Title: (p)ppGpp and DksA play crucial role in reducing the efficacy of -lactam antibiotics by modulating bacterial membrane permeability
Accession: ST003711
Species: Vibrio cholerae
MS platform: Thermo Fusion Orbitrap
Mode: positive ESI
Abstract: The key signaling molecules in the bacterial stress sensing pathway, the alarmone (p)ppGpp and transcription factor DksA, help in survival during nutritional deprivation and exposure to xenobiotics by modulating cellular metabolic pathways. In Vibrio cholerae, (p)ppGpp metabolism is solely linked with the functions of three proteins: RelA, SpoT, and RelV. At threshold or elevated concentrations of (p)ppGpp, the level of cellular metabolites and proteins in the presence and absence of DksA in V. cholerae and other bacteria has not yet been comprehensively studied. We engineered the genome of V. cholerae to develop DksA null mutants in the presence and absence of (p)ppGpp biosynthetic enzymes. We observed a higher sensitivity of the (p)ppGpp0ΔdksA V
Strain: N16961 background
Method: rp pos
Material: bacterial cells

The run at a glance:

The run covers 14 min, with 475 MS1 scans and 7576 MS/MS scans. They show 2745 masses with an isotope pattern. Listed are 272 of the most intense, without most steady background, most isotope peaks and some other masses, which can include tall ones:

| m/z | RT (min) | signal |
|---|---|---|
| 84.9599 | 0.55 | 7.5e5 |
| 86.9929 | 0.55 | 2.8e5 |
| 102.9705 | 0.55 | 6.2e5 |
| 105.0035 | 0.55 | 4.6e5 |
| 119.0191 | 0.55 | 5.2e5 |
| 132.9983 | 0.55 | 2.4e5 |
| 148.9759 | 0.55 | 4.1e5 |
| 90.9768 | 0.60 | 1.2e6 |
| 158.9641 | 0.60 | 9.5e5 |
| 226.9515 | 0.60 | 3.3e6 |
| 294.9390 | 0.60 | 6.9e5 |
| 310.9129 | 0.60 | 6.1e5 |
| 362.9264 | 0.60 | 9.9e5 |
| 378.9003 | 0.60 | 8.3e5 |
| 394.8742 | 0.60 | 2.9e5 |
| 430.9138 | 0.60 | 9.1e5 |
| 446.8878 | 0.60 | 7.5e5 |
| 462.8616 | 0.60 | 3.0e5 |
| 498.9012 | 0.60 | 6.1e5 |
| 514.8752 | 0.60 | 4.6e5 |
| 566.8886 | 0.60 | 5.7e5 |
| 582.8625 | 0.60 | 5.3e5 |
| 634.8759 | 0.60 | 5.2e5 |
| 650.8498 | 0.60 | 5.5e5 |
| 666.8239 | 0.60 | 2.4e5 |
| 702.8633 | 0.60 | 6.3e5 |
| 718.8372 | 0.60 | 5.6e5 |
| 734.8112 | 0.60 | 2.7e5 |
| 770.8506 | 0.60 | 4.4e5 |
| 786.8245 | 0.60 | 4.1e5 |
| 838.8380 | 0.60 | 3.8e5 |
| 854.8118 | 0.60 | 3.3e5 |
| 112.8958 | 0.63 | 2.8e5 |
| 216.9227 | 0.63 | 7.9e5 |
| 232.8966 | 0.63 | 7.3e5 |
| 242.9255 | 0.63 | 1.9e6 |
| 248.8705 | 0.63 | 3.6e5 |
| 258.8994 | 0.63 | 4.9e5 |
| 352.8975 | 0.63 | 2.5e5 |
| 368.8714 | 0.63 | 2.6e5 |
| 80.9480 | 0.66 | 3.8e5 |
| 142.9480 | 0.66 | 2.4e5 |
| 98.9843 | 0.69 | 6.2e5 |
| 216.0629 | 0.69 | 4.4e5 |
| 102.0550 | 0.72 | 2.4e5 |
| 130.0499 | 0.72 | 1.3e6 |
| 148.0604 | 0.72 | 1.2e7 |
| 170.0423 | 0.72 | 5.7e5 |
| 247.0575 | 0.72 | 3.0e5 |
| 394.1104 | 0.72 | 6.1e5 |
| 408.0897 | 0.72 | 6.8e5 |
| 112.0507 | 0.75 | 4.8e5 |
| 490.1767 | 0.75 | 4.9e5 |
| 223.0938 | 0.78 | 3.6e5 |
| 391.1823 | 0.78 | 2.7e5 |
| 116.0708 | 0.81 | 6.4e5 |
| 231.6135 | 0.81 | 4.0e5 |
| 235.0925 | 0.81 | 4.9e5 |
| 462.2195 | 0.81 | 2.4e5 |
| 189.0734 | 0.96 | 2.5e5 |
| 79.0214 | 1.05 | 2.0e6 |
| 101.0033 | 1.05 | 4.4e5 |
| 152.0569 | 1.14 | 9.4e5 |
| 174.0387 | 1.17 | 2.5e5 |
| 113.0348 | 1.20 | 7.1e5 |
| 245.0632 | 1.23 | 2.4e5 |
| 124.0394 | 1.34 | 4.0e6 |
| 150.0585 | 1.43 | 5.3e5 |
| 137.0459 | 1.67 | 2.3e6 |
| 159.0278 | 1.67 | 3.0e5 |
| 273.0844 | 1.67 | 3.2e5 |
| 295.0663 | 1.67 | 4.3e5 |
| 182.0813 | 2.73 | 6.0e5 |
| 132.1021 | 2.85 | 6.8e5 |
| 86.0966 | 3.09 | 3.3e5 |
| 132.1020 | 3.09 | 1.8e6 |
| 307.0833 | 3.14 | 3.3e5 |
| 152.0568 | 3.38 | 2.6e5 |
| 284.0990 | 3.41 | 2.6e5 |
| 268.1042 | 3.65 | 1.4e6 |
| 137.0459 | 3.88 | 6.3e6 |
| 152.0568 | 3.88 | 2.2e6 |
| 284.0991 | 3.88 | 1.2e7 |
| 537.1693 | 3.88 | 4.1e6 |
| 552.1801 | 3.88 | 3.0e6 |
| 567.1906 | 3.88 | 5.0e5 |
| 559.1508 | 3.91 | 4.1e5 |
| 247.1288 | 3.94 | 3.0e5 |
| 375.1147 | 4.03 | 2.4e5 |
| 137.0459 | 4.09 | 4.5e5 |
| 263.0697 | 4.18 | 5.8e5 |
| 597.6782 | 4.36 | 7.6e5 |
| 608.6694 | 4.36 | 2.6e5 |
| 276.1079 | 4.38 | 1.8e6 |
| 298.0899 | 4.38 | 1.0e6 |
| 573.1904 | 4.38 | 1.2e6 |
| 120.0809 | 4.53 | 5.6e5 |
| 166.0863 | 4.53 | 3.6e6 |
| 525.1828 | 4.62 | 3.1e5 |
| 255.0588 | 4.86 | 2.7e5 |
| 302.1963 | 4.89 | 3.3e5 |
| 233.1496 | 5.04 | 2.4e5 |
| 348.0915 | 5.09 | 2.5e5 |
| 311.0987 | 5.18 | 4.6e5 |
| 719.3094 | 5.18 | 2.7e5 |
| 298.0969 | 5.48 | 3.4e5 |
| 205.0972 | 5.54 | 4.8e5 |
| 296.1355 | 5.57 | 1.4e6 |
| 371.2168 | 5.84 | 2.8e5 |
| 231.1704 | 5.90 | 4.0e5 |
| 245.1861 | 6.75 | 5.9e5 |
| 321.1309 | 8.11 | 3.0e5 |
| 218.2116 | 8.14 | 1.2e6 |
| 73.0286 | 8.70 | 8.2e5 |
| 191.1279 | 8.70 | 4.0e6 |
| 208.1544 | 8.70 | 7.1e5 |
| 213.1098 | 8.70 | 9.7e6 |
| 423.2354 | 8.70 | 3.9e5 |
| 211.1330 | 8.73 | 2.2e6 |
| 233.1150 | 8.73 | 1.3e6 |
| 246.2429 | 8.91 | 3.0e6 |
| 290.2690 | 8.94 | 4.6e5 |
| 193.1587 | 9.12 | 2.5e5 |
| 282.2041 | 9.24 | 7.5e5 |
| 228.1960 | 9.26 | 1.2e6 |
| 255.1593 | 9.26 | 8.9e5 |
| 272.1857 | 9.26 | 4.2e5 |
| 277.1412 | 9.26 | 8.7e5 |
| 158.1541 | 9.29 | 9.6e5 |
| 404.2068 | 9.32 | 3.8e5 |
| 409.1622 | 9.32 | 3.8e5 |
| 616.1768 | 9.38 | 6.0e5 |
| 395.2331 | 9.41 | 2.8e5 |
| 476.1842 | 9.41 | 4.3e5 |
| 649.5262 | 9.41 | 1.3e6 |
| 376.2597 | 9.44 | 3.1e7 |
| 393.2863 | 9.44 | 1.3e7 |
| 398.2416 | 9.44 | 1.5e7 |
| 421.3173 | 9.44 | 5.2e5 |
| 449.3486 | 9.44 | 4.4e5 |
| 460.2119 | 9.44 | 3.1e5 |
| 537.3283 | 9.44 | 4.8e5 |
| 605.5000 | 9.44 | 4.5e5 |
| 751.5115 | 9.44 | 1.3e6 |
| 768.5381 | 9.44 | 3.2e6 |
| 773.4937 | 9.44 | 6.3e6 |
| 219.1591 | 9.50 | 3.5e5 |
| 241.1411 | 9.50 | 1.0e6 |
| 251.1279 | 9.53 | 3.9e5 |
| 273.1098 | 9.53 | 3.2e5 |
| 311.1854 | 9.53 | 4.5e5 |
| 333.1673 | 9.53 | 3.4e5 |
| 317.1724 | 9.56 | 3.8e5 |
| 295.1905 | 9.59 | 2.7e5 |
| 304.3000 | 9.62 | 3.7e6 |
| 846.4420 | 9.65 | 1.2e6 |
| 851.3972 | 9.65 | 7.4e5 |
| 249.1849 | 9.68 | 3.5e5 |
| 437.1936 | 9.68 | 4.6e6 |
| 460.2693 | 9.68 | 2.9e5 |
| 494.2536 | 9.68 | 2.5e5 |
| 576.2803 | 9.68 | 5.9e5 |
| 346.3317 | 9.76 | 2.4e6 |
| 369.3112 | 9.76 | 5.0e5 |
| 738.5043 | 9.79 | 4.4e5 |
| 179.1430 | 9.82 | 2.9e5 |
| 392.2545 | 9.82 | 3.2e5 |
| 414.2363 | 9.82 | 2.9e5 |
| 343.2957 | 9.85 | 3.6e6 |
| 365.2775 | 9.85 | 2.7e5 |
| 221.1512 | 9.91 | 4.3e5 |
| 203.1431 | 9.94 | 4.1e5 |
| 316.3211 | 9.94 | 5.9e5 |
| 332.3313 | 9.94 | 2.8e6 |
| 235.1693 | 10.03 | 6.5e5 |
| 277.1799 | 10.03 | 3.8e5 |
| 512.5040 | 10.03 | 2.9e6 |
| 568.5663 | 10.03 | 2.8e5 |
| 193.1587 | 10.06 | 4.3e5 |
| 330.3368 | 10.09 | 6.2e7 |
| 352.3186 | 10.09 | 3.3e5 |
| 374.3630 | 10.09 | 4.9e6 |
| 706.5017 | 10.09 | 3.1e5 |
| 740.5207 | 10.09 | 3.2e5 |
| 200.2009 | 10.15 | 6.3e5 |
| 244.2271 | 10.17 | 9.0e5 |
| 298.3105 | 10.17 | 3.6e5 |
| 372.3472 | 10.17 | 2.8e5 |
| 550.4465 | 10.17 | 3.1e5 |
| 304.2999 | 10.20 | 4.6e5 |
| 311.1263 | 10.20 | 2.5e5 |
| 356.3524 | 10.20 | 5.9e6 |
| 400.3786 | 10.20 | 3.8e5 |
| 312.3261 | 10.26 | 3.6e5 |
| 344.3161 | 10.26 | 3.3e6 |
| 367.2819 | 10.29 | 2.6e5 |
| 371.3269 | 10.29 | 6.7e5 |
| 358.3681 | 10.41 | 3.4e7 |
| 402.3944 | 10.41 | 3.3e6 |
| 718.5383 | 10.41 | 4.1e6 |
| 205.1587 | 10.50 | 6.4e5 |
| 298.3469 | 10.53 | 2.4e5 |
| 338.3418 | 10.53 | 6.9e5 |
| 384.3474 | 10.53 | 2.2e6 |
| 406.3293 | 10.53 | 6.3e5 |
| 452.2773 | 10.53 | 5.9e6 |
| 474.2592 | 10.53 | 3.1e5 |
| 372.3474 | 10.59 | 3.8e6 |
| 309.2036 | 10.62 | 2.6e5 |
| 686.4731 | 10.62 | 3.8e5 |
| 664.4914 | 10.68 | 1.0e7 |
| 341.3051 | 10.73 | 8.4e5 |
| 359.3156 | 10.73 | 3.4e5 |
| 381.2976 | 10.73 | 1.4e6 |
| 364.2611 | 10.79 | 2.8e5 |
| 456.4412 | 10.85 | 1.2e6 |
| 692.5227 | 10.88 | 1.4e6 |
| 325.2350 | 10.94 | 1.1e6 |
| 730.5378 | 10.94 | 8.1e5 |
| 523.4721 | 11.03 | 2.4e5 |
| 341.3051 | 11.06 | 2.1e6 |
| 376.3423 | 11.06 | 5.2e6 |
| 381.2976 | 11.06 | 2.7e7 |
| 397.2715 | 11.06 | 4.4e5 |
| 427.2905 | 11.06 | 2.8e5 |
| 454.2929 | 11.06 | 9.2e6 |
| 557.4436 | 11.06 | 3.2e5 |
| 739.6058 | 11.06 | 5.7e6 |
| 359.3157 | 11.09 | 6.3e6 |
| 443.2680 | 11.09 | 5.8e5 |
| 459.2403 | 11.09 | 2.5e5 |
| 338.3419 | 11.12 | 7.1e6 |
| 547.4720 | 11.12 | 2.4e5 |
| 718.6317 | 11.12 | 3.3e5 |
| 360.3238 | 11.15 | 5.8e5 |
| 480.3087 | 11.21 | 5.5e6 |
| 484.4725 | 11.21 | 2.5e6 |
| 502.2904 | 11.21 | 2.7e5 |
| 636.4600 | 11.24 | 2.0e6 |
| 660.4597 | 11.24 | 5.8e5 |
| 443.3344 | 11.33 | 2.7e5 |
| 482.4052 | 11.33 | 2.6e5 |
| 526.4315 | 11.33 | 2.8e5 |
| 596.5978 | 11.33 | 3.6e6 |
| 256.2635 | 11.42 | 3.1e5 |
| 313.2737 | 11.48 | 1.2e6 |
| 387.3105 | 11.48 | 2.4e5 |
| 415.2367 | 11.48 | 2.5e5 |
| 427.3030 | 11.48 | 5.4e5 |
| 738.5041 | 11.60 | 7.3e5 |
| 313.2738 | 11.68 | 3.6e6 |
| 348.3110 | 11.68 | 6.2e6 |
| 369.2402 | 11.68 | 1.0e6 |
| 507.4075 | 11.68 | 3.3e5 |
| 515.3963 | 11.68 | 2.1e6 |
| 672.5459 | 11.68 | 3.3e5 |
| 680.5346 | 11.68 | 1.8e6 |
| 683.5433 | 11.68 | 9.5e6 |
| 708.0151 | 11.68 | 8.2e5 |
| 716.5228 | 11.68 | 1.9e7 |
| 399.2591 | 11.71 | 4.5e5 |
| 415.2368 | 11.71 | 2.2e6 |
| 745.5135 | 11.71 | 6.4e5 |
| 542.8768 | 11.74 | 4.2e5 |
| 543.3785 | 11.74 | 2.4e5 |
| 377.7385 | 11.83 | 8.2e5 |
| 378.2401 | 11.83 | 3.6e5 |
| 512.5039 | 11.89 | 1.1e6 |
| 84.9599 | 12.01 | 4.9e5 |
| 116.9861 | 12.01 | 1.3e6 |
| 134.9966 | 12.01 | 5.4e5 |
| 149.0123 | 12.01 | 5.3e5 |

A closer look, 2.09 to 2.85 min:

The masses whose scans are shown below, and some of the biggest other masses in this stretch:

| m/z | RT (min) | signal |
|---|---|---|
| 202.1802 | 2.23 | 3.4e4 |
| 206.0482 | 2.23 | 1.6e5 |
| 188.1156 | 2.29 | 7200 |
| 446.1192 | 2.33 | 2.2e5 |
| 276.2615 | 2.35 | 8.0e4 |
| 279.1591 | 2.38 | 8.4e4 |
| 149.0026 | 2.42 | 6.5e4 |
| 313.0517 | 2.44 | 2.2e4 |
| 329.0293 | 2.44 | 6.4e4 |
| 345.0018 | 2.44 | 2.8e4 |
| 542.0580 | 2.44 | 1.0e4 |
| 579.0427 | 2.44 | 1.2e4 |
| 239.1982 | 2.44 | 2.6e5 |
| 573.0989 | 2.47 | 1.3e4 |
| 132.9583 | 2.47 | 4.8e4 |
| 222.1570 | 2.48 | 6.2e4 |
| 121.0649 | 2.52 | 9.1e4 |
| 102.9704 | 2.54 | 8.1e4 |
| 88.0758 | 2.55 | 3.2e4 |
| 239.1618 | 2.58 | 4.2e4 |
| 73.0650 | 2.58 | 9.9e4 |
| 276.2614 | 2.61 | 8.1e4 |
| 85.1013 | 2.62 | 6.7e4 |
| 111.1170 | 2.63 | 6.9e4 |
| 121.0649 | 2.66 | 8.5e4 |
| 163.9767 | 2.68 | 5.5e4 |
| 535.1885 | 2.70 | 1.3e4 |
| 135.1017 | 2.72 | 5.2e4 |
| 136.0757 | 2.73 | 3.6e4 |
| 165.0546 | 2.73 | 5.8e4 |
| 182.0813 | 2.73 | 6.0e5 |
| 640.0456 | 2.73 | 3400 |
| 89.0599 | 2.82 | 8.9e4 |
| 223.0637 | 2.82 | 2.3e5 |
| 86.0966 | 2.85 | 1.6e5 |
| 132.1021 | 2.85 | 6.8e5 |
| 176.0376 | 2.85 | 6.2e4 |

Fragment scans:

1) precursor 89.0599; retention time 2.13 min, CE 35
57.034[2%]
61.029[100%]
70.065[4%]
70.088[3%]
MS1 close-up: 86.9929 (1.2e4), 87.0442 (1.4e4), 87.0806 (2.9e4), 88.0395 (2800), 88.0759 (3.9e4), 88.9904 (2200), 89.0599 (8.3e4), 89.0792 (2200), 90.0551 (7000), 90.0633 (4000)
Composition C4H9O2+; not identified further. (p = 0.99).
Peak formulas, by exact mass:
  61.029 C2H5O2+ (loss of C2H4)

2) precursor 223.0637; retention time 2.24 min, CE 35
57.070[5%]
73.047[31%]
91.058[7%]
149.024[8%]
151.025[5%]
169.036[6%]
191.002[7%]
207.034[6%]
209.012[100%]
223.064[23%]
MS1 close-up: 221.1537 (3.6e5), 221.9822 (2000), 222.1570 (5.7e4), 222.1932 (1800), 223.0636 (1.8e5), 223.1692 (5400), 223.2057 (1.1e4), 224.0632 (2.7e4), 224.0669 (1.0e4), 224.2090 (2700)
Likely metal adduct ion. (p = 0.55)

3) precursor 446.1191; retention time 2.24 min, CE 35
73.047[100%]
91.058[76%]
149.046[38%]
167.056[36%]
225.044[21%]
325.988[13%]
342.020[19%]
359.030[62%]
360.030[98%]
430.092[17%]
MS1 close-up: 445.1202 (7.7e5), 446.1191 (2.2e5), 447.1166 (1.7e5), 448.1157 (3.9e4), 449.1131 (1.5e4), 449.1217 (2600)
Likely siloxane background ion. (p = 0.95)

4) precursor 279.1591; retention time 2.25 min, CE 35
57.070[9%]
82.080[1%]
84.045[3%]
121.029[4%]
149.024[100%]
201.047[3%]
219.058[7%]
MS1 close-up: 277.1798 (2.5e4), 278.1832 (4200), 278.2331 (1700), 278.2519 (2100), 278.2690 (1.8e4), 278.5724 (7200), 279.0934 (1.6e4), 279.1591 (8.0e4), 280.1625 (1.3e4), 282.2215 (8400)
[M+H]+ of C16H22O4; probably Dibutyl phthalate, CCCCOC(=O)c1ccccc1C(=O)OCCCC or a near isomer. (p = 0.82). Likely class: Benzene and substituted derivatives.
Peak formulas, by exact mass:
  149.024 C8H5O3+
  57.070 C4H9+

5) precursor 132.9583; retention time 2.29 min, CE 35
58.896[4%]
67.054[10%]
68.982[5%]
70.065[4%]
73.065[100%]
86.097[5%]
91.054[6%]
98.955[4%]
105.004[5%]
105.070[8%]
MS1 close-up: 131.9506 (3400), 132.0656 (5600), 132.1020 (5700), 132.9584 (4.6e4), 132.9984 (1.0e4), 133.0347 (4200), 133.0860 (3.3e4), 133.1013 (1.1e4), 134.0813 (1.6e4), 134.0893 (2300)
Not annotated. The spectrum may be mixed.

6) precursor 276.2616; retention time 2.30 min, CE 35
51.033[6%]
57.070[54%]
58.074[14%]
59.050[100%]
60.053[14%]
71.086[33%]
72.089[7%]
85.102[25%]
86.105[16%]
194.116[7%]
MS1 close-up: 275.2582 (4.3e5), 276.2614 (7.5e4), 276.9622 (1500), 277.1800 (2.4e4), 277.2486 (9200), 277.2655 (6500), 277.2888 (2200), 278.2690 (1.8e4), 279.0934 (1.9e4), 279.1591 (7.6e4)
Likely formula C16H34O3 ([M+H]+, ion C16H35O3+). What was isolated is the M+1 isotope of that ion. (p = 0.93)

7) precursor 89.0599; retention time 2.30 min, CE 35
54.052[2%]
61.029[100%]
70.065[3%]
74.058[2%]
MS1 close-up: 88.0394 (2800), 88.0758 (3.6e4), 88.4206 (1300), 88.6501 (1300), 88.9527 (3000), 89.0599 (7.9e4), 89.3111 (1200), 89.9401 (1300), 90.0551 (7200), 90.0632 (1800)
Likely formula C4H8O2 ([M+H]+, ion C4H9O2+). (p = 0.71).
Peak formulas, by exact mass:
  61.029 C2H5O2+ (loss of C2H4)
Possible structures for C4H8O2 [M+H]+ (probability):
  Ethyl acetate, CCOC(C)=O: 0.36
  Isopropyl formate, CC(C)OC=O: 0.04
  something else: 0.60

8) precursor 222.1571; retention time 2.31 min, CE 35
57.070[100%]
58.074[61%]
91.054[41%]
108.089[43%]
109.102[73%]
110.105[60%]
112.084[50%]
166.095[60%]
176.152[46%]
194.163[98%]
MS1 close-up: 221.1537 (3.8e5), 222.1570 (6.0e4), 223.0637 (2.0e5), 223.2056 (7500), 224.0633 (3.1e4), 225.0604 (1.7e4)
Composition C14H21O2+; not identified further. What was isolated is the M+1 isotope of that ion.

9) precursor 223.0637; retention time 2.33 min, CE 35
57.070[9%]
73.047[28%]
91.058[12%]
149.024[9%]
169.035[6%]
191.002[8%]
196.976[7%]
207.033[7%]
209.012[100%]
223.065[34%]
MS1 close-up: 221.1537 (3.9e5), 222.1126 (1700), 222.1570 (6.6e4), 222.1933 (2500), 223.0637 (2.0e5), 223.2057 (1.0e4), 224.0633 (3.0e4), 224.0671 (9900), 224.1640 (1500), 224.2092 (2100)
Likely metal adduct ion. (p = 0.55)

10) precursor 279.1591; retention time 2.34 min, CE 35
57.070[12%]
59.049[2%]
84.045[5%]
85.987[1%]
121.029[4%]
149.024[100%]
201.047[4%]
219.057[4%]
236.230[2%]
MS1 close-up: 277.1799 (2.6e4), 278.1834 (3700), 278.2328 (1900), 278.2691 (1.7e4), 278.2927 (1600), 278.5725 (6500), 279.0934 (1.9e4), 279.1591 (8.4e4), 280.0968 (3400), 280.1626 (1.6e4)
[M+H]+ of C16H22O4; probably Dibutyl phthalate, CCCCOC(=O)c1ccccc1C(=O)OCCCC or a near isomer. (p = 0.82). Likely class: Benzene and substituted derivatives.
Peak formulas, by exact mass:
  149.024 C8H5O3+
  57.070 C4H9+

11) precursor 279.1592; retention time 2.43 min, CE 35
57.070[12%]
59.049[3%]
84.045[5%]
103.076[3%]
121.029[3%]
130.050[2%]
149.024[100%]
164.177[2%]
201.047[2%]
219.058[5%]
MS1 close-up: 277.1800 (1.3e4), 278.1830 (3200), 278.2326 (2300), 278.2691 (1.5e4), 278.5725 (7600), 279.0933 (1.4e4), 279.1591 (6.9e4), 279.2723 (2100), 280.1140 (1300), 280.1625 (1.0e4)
[M+H]+ of C16H22O4; probably Dibutyl phthalate, CCCCOC(=O)c1ccccc1C(=O)OCCCC or a near isomer. (p = 0.82).
Peak formulas, by exact mass:
  149.024 C8H5O3+
  57.070 C4H9+

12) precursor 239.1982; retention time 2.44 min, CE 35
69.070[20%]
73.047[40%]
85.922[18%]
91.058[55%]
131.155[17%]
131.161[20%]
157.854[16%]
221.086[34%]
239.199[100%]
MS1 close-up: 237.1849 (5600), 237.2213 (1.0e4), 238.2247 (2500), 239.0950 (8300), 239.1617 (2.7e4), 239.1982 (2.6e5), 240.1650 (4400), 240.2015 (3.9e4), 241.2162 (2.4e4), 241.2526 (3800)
Likely siloxane background ion. (p = 0.95)

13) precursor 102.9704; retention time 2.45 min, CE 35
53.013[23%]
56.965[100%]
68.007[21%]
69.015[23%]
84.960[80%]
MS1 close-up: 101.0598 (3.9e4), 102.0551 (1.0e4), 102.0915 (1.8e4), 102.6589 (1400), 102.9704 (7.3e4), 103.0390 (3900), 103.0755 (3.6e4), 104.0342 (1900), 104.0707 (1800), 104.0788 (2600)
Likely inorganic or metal-containing ion. This scan alone may not settle the call. (p = 0.78)

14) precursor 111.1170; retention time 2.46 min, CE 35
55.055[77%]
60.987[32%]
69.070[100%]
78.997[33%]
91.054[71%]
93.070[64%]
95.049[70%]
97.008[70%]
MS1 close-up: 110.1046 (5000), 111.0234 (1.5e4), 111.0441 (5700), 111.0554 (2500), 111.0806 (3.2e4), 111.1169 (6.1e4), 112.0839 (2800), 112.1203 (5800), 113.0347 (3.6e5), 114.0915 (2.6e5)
Composition C8H15+; not identified further.

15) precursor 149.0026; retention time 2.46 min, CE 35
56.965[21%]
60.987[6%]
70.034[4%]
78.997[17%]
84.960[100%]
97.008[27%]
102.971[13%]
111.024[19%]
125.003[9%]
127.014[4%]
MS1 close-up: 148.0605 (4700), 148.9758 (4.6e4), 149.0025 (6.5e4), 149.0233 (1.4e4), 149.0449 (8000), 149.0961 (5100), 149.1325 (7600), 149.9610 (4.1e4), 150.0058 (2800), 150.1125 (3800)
Reads as calcium adduct ion (CaC5H5N2O+). (p = 0.70) The spectrum may be mixed.

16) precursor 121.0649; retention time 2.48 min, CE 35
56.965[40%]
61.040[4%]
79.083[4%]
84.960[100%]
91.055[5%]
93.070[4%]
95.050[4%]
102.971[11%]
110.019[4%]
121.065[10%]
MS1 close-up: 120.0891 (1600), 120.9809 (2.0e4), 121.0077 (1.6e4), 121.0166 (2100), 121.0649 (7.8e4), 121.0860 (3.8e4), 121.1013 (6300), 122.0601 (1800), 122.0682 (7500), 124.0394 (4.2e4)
Best ion formula, uncertain: C8H9O+. This spectrum alone may not be enough to confirm it. Some main peaks are unassigned, so the spectrum may be mixed. The spectrum may be mixed.

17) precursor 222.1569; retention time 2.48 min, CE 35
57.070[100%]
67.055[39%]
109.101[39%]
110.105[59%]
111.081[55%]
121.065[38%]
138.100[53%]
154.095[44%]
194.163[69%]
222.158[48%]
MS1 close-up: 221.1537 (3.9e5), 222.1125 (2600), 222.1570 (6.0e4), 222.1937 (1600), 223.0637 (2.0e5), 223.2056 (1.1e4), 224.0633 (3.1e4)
Likely formula C14H20O2 ([M+H]+, ion C14H21O2+). What was isolated is the M+1 isotope of that ion. (p = 0.74)

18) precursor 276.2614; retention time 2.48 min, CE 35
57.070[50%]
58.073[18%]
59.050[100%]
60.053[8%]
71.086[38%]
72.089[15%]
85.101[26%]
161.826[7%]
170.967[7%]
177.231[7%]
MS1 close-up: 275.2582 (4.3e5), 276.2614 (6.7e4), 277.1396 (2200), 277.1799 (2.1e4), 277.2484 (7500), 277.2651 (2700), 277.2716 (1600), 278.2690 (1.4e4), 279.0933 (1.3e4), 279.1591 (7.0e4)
Likely formula C16H34O3 ([M+H]+, ion C16H35O3+). What was isolated is the M+1 isotope of that ion. (p = 0.92)

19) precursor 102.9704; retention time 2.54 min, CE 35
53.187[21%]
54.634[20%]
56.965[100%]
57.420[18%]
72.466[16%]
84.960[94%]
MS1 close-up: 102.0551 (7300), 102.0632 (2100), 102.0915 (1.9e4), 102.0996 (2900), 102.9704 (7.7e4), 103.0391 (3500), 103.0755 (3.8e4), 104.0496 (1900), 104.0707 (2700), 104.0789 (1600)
Likely inorganic or metal-containing ion. (p = 0.80)

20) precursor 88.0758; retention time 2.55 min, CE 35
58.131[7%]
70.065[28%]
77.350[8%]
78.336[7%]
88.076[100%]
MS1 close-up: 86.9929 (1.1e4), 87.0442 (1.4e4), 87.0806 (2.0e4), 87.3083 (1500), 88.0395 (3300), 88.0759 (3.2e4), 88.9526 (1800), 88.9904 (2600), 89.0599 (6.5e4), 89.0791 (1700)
Likely formula C4H9NO ([M+H]+, ion C4H10NO+). This scan alone may not settle the call. (p = 0.91).
Peak formulas, by exact mass:
  88.076 C4H10NO+ precursor
  70.065 C4H8N+ (loss of H2O)

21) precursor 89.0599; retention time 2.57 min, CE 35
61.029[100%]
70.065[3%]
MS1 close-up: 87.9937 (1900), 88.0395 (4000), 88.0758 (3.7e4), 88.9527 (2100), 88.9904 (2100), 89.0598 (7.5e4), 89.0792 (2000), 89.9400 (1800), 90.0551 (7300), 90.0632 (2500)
[M+H]+ of C4H8O2; a weak lead is Ethyl acetate, CCOC(C)=O or something close to it. (p = 0.51).
Peak formulas, by exact mass:
  61.029 C2H5O2+ (loss of C2H4)
Possible structures for C4H8O2 [M+H]+ (probability):
  Ethyl acetate, CCOC(C)=O: 0.48
  something else: 0.52

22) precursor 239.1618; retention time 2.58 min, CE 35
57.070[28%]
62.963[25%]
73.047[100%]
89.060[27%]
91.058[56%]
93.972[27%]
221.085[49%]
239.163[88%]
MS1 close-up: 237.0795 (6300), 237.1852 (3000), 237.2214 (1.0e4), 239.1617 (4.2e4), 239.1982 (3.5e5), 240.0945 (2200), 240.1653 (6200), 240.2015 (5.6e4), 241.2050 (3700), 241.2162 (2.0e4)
Likely siloxane background ion. (p = 0.95) The spectrum may be mixed.

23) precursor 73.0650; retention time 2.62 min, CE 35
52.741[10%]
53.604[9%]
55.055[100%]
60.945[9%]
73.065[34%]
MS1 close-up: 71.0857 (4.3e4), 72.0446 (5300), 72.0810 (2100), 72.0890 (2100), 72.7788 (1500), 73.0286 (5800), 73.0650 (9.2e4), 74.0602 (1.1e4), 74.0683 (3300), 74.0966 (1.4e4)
Likely formula C4H8O ([M+H]+, ion C4H9O+). (p = 0.88). Likely class: Organooxygen compounds. This scan alone may not settle the call.
Peak formulas, by exact mass:
  73.065 C4H9O+ precursor
  55.055 C4H7+ (loss of H2O)
Possible structures for C4H8O [M+H]+ (probability):
  Butanone, CCC(C)=O: 0.42
  2-methylpropanal, CC(C)C=O: 0.10
  something else: 0.48

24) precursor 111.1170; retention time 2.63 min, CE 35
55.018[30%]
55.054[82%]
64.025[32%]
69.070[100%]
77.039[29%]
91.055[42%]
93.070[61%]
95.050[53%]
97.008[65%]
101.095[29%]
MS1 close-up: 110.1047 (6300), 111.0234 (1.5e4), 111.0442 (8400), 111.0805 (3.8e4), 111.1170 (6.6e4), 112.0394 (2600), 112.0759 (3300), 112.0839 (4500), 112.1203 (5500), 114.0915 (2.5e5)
Composition C8H15+; not identified further. Some main peaks are unassigned, so the spectrum may be mixed.

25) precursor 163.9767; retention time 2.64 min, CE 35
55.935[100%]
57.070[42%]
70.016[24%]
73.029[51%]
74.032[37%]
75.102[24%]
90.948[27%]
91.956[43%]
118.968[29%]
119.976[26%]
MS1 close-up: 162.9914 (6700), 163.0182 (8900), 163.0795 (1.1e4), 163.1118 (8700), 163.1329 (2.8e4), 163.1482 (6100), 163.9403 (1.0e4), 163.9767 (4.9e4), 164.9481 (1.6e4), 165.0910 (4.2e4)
Likely inorganic or metal-containing ion. This scan alone may not settle the call. (p = 0.78)

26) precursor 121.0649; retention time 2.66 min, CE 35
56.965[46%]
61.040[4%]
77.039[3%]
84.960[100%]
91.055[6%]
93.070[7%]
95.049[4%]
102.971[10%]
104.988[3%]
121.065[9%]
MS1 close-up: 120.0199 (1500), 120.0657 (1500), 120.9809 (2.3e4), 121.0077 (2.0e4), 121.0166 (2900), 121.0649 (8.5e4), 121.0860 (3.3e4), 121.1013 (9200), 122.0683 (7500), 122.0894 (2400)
Best ion formula, uncertain: C8H9O+. This spectrum alone may not be enough to confirm it. Some main peaks are unassigned, so the spectrum may be mixed. The spectrum may be mixed.

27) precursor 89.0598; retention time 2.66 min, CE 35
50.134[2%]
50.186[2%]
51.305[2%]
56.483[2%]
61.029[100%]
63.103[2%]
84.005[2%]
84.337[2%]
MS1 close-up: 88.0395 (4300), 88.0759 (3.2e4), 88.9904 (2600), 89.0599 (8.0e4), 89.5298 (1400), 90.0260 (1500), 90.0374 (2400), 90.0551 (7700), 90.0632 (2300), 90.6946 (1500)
Tentatively Ethyl acetate, CCOC(C)=O (C4H8O2, [M+H]+). This scan alone may not settle the call. (p = 0.54).
Peak formulas, by exact mass:
  61.029 C2H5O2+ (loss of C2H4)
Possible structures for C4H8O2 [M+H]+ (probability):
  Ethyl acetate, CCOC(C)=O: 0.54
  Isopropyl formate, CC(C)OC=O: 0.09
  something else: 0.37

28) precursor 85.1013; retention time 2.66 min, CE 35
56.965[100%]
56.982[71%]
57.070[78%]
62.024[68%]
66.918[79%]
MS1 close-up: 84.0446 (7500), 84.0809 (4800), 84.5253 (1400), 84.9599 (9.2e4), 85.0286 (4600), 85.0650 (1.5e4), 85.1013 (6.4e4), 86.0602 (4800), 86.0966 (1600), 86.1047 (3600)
Best ion formula, uncertain: C6H13+. Some main peaks are unassigned, so the spectrum may be mixed. The spectrum may be mixed.

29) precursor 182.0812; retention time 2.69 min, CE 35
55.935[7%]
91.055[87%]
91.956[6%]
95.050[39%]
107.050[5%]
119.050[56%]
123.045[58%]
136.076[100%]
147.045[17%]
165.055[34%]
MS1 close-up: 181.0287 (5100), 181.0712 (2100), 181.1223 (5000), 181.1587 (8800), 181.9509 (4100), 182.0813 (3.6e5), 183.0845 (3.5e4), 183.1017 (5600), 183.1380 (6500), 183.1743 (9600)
C9H11NO3, seen as [M+H]+. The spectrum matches Tyrosine, NC(Cc1ccc(O)cc1)C(=O)O (MSI level 2). Class: Organic acids and derivatives / Carboxylic acids and derivatives.
Peak formulas, by exact mass:
  165.055 C9H9O3+ (loss of NH3)
  147.045 C9H7O2+ (loss of H2O + NH3)
  136.076 C8H10NO+ tyrosine immonium
  123.045 C7H7O2+ (loss of C2H5NO)
  119.050 C8H7O+ (loss of CH5NO2)
  107.050 C7H7O+ hydroxybenzyl
  95.050 C6H7O+ from *c1ccc(O)cc1
  91.055 C7H7+ benzyl/tropylium

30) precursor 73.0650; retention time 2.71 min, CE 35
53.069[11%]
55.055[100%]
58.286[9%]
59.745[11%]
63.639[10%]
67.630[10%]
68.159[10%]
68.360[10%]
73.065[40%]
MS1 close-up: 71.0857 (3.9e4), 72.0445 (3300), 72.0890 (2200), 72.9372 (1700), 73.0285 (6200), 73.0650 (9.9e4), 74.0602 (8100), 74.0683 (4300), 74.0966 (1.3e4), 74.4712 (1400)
Likely formula C4H8O ([M+H]+, ion C4H9O+). This scan alone may not settle the call. (p = 0.90).
Peak formulas, by exact mass:
  73.065 C4H9O+ precursor
  55.055 C4H7+ (loss of H2O)
Possible structures for C4H8O [M+H]+ (probability):
  Butanone, CCC(C)=O: 0.28
  2-methylpropanal, CC(C)C=O: 0.12
  Tetrahydrofuran, C1CCOC1: 0.06
  3-Buten-1-ol, C=CCCO: 0.05
  Cyclobutanol, OC1CCC1: 0.03
  something else: 0.46

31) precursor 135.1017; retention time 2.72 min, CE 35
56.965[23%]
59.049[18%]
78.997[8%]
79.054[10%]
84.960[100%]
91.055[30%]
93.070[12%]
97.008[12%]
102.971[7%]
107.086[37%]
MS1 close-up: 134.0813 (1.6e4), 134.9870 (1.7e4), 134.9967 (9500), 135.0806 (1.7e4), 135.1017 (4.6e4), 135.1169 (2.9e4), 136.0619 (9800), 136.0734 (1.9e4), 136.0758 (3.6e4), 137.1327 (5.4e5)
Best ion formula, uncertain: C6H15O3+. Some main peaks are unassigned, so the spectrum may be mixed. The spectrum may be mixed.

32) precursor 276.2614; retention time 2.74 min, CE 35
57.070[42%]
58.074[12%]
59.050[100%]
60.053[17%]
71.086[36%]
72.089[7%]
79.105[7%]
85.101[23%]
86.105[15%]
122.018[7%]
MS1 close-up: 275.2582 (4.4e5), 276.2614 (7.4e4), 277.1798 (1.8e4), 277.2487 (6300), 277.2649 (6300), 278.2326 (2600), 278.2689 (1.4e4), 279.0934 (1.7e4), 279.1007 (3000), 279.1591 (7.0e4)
Likely formula C16H34O3 ([M+H]+, ion C16H35O3+). What was isolated is the M+1 isotope of that ion. (p = 0.92)

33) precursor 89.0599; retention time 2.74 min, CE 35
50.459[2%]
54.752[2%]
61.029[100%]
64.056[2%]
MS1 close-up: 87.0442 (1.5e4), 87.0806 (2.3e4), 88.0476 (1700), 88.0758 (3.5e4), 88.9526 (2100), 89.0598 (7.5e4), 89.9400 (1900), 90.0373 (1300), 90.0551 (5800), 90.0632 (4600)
Composition C4H9O2+; not identified further. This scan alone may not settle the call. (p = 0.97).
Peak formulas, by exact mass:
  61.029 C2H5O2+ (loss of C2H4)
Possible structures for C4H8O2 [M+H]+ (probability):
  Ethyl acetate, CCOC(C)=O: 0.27
  something else: 0.73

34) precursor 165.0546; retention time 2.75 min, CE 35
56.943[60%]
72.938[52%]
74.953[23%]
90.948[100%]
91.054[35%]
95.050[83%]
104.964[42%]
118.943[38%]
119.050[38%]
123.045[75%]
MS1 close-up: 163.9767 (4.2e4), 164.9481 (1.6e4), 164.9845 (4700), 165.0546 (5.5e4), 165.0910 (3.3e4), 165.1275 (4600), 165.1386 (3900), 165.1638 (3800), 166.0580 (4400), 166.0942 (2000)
Comes out with scan 29, and together they fit one molecule, C9H11NO3, as [M+H]+ there and [M+H-NH3]+ here. The ion is then C9H9O3+.

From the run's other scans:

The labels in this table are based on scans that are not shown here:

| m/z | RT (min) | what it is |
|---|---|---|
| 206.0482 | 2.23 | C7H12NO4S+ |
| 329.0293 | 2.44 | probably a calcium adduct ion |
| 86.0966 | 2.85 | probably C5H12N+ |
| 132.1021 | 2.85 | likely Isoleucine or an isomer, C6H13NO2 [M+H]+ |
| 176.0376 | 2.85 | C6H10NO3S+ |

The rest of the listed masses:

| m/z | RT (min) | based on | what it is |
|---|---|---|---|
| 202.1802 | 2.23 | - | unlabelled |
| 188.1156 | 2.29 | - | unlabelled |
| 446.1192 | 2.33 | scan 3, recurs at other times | probably a siloxane background ion (perhaps background, or a peak's tail) |
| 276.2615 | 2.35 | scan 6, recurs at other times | perhaps an isotope peak of C16H35O3+ (perhaps background, or a peak's tail) |
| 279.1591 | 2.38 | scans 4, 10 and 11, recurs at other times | likely Dibutyl phthalate or an isomer, C16H22O4 [M+H]+, usually a lab contaminant (perhaps background, or a peak's tail) |
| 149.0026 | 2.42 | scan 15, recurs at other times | probably a calcium adduct ion (perhaps background, or a peak's tail) |
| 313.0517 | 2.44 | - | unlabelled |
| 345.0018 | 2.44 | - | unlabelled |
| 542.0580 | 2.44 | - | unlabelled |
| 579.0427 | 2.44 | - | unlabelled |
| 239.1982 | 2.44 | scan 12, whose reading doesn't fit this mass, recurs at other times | unlabelled (perhaps background, or a peak's tail) |
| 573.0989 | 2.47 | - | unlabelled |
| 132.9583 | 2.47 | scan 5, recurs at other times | unlabelled (perhaps background, or a peak's tail) |
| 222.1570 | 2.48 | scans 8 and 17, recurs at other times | perhaps an isotope peak of C14H21O2+ (perhaps background, or a peak's tail) |
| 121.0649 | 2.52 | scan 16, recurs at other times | tentatively C8H9O+ (the spectrum may be mixed) (perhaps background, or a peak's tail) |
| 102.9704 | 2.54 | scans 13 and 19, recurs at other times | probably an inorganic or metal-containing ion (perhaps background, or a peak's tail) |
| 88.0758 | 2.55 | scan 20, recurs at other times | probably C4H9NO [M+H]+ (perhaps background, or a peak's tail) |
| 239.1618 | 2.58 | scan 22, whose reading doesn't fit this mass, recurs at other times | unlabelled (perhaps background, or a peak's tail) |
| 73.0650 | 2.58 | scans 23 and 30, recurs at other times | probably C4H8O [M+H]+ (perhaps background, or a peak's tail) |
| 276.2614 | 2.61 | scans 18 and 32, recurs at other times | perhaps an isotope peak of C16H35O3+ (perhaps background, or a peak's tail) |
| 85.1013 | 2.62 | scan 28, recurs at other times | tentatively C6H13+ (the spectrum may be mixed) (perhaps background, or a peak's tail) |
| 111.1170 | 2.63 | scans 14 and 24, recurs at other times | probably C8H15+ (perhaps background, or a peak's tail) |
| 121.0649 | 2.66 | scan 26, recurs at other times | tentatively C8H9O+ (the spectrum may be mixed) (perhaps background, or a peak's tail) |
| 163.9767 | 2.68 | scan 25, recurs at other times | probably an inorganic or metal-containing ion (perhaps background, or a peak's tail) |
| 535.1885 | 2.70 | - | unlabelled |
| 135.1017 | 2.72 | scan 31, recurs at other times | tentatively C6H15O3+ (the spectrum may be mixed) (perhaps background, or a peak's tail) |
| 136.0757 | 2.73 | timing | probably an in-source fragment of the molecule that gives 182.0813 (putatively Tyrosine) |
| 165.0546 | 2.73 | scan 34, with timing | probably [M+H-NH3]+ of the molecule that gives 182.0813 (putatively Tyrosine) |
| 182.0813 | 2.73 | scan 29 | putatively Tyrosine, C9H11NO3 [M+H]+ |
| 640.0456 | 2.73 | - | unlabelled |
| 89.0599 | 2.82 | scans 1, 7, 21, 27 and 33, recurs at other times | tentatively Ethyl acetate or an isomer, C4H8O2 [M+H]+, usually a lab contaminant (perhaps background, or a peak's tail) |
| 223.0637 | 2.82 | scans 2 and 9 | probably a metal adduct ion |

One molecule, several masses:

- At 2.73 min, 3 masses probably come from one molecule, putatively Tyrosine (C9H11NO3): 182.0813 [M+H]+, 165.0546 [M+H-NH3]+ and 136.0757 fragment.